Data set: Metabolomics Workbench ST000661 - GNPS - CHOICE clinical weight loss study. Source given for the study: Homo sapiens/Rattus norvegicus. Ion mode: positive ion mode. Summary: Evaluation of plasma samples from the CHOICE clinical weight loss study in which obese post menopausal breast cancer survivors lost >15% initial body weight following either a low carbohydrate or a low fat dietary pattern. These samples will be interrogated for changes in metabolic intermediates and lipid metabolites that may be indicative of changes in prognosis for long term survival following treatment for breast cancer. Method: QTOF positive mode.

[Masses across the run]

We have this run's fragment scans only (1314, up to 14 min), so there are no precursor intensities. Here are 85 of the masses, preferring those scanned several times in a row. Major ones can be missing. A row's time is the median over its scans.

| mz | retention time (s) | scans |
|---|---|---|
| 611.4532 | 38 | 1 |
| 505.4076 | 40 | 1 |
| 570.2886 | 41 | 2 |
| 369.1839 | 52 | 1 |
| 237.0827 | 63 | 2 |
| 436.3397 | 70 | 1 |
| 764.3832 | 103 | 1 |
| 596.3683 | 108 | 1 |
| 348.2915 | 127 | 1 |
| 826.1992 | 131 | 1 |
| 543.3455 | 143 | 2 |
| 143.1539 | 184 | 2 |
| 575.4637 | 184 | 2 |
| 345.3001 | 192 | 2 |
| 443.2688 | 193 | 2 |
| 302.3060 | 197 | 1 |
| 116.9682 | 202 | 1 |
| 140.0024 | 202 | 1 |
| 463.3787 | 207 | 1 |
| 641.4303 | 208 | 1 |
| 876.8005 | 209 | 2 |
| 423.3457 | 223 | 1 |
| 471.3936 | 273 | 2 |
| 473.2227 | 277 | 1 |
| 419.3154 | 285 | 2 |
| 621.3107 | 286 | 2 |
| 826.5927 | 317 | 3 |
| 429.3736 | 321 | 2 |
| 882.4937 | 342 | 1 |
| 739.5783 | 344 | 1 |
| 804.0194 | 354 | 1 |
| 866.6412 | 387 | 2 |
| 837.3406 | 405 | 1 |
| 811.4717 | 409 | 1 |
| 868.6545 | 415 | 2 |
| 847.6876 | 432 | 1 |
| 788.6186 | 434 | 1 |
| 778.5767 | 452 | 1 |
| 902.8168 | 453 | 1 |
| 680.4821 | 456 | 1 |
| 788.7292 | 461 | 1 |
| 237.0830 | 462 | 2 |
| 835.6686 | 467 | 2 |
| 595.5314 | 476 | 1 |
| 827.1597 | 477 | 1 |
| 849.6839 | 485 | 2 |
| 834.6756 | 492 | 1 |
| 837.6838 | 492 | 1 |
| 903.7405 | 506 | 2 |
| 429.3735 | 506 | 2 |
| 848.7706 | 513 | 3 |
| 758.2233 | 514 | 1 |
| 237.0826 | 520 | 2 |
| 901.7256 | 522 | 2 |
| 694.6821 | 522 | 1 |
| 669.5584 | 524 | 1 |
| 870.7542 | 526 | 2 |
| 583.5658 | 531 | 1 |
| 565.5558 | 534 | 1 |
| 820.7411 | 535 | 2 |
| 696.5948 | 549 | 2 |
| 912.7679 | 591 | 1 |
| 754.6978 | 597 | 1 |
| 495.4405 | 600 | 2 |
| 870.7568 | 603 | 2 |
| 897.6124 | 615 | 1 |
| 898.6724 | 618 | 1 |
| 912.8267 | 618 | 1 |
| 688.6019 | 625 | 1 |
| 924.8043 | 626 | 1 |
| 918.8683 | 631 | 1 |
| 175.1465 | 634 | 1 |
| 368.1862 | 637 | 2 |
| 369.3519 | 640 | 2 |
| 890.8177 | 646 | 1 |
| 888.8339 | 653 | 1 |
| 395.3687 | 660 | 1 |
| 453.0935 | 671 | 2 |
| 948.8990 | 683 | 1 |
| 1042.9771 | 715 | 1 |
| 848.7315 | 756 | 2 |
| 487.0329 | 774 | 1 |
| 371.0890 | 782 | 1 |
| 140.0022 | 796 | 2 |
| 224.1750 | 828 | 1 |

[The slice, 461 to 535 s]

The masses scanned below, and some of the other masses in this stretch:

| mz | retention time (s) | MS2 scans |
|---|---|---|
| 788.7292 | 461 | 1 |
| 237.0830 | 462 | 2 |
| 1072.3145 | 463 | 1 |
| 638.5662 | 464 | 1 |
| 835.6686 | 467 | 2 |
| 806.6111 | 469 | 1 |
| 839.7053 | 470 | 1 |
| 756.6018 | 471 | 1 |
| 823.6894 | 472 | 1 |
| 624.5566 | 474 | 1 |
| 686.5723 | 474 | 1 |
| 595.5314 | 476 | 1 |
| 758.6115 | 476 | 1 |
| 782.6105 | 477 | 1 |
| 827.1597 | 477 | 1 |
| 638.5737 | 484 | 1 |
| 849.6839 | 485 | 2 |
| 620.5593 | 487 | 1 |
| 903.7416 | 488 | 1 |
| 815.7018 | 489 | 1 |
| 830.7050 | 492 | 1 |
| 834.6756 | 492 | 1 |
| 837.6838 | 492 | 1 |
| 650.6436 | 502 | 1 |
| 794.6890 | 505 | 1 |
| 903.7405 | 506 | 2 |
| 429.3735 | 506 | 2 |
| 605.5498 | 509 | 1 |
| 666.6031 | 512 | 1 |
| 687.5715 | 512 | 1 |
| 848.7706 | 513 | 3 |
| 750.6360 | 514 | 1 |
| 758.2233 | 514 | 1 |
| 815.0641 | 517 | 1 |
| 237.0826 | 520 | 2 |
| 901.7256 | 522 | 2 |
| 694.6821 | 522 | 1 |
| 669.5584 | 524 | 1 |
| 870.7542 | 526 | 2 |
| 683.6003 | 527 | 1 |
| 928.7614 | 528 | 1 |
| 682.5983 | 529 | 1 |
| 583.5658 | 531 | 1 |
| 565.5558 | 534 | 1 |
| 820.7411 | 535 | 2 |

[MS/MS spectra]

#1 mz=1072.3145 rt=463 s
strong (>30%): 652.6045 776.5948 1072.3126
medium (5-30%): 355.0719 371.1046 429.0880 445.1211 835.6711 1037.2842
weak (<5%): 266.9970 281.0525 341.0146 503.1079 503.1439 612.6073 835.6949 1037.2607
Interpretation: Reads as siloxane background ion. A better scan would help confirm this.

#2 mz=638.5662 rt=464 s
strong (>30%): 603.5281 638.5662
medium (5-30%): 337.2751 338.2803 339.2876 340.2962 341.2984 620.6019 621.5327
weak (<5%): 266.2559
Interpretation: Precursor loses H2O + NH3 to 603.5281. Best ion formula, uncertain: C39H74NO5+. What was isolated is the M+2 isotope of that ion.

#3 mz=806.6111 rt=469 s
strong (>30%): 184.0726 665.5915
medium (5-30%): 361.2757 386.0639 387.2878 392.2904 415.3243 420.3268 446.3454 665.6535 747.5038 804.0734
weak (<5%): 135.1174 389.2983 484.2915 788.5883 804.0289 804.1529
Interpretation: Assigned ions: 665.5915 C45H77O3+, 387.2878 C25H39O3+, 361.2757 C23H37O3+, 184.0726 C5H15NO4P+. Ion formula C47H85NO7P+; adduct and structure open.

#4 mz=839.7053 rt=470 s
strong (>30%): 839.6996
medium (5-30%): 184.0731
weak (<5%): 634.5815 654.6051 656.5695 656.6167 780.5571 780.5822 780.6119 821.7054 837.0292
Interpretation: Lipid: SM 44:3;O2 (C49H95N2O6P, [M+H]+).

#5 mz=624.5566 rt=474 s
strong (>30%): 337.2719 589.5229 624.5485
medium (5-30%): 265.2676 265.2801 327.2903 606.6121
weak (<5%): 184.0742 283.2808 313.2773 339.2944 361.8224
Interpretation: diacylglycerol; DG 17:0_18:2; C38H70O5; [M+NH4]+.

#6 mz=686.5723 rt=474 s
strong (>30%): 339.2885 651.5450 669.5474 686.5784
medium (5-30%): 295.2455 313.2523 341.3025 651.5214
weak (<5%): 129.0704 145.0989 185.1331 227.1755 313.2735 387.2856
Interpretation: Assigned product ions: 669.5474 C43H73O5+, 339.2885 C21H39O3+, 313.2523 C22H33O+. C43H76NO5+; most likely C43H72O5 as [M+NH4]+. No structure assigned. Class: Glycerolipids.

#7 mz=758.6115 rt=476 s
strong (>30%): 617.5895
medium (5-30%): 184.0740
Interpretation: Ion formula C43H85NO7P+; adduct and structure open.

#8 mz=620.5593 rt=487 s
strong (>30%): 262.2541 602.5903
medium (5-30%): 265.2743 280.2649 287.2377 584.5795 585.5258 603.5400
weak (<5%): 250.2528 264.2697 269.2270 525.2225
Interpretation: Ion formula C39H74NO4+; adduct and structure open.

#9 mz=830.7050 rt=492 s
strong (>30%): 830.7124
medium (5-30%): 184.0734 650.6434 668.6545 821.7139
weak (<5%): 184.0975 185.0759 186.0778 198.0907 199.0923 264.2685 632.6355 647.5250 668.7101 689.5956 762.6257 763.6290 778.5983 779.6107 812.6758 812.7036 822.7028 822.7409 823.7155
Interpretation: Fragment formulas: 668.6545 C42H86NO4+, 650.6434 C42H84NO3+, 632.6355 C42H82NO2+, 184.0734 C5H15NO4P+. ether phosphatidylcholine; PC O-40:1; C48H96NO7P; [M+H]+.

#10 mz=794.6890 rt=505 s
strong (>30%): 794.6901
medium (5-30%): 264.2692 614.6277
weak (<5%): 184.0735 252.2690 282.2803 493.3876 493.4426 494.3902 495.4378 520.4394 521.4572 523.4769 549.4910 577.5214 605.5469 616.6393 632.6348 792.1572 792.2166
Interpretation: C48H92NO7+; most likely C48H93NO8 as [M+H-H2O]+. No structure assigned.

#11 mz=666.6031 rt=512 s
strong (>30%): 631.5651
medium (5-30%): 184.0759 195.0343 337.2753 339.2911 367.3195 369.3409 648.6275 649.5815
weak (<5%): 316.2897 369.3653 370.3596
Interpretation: Peaks explained: 631.5651 C41H75O4+, 367.3195 C23H43O3+, 337.2753 C21H37O3+. [M+NH4]+ of DG 38:2, C41H76O5 (rule-based lipid annotation).

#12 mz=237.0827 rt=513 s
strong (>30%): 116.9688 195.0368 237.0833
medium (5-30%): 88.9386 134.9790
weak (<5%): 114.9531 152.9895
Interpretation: Reads as inorganic or metal-containing ion.

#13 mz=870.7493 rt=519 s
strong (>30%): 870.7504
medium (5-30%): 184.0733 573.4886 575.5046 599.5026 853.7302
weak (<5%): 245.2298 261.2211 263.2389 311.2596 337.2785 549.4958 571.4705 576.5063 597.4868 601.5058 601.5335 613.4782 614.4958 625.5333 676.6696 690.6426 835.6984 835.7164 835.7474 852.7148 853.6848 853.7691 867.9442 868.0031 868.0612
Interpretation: Peaks explained: 853.7302 C55H97O6+, 599.5026 C39H67O4+, 573.4886 C37H65O4+. C55H100NO6+; most likely C55H96O6 as [M+NH4]+. No structure assigned.

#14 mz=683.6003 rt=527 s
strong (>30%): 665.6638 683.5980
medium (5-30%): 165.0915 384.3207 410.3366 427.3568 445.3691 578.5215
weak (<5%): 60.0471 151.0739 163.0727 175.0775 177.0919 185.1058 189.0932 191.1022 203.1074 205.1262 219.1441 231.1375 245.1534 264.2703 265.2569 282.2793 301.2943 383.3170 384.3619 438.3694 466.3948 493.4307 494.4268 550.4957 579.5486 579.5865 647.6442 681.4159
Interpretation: Best ion formula, uncertain: C41H80NO6+. What was isolated is the M+1 isotope of that ion.

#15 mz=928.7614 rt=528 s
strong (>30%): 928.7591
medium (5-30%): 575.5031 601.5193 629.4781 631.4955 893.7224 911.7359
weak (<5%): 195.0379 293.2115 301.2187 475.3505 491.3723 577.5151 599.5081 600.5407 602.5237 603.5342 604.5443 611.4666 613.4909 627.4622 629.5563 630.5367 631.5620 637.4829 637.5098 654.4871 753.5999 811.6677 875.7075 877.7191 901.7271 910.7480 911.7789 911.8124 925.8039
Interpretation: C57H102NO8+; most likely C57H98O8 as [M+NH4]+. No structure assigned. Class: Glycerolipids.

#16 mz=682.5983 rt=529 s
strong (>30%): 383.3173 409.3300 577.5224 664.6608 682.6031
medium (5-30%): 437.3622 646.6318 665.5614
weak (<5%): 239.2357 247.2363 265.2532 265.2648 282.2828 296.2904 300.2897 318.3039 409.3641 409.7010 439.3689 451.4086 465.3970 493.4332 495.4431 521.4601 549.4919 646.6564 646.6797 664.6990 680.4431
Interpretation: Lipid: TG 38:1 (C41H76O6, [M+NH4]+).

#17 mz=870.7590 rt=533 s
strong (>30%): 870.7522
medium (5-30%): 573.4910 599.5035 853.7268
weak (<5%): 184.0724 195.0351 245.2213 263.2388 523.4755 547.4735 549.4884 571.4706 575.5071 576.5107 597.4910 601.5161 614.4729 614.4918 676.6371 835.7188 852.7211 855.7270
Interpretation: Fragment formulas: 853.7268 C55H97O6+, 599.5035 C39H67O4+, 573.4910 C37H65O4+. triacylglycerol; TG 52:5; C55H96O6; [M+NH4]+. Sum composition; the individual chains are not resolved.

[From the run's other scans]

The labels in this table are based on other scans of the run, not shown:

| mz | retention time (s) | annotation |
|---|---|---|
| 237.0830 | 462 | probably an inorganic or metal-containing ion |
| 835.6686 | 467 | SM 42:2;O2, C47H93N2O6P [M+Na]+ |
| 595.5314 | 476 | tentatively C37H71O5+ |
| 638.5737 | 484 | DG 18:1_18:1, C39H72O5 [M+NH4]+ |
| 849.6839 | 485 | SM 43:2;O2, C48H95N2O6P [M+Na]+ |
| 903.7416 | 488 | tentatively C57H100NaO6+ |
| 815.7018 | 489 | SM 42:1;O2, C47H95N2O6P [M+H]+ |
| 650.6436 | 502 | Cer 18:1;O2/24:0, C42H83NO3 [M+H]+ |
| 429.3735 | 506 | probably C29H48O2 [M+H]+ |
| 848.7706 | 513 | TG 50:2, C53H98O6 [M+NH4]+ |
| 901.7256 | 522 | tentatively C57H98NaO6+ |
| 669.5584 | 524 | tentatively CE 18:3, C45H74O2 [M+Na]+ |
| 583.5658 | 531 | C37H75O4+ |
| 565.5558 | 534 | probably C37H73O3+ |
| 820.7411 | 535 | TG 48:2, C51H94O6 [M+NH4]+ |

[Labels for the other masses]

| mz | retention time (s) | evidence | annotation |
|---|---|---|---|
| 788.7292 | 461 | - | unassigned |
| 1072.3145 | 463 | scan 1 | probably a siloxane background ion |
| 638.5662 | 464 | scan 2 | perhaps an isotope peak of C39H74NO5+ |
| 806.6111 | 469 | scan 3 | C47H85NO7P+ |
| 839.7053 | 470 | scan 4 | SM 44:3;O2, C49H95N2O6P [M+H]+ |
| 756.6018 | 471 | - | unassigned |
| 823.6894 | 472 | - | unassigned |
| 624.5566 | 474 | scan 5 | DG 17:0_18:2, C38H70O5 [M+NH4]+ |
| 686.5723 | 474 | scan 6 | probably C43H72O5 [M+NH4]+ |
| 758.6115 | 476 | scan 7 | C43H85NO7P+ |
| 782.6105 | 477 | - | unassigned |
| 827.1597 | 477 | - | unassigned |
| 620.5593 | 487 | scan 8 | probably C39H74NO4+ |
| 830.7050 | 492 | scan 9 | PC O-40:1, C48H96NO7P [M+H]+ |
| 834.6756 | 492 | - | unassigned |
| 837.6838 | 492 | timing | probably [M+Na]+ of the molecule that gives 815.7018 (SM 42:1;O2) |
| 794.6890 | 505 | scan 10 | probably C48H93NO8 [M+H-H2O]+ |
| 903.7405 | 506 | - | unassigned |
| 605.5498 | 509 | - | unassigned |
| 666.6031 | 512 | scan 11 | DG 38:2, C41H76O5 [M+NH4]+ |
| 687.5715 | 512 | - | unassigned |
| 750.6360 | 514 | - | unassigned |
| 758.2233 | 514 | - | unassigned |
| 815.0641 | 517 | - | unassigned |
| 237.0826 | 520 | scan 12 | probably an inorganic or metal-containing ion |
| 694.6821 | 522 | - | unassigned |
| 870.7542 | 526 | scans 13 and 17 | TG 52:5, C55H96O6 [M+NH4]+ |
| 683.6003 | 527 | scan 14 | perhaps an isotope peak of C41H80NO6+ |
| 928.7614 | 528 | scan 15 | probably C57H98O8 [M+NH4]+ |
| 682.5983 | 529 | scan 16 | TG 38:1, C41H76O6 [M+NH4]+ |

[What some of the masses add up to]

- At 489 s, 2 masses probably come from one molecule, SM 42:1;O2 (C47H95N2O6P): 815.7018 [M+H]+ and 837.6838 [M+Na]+.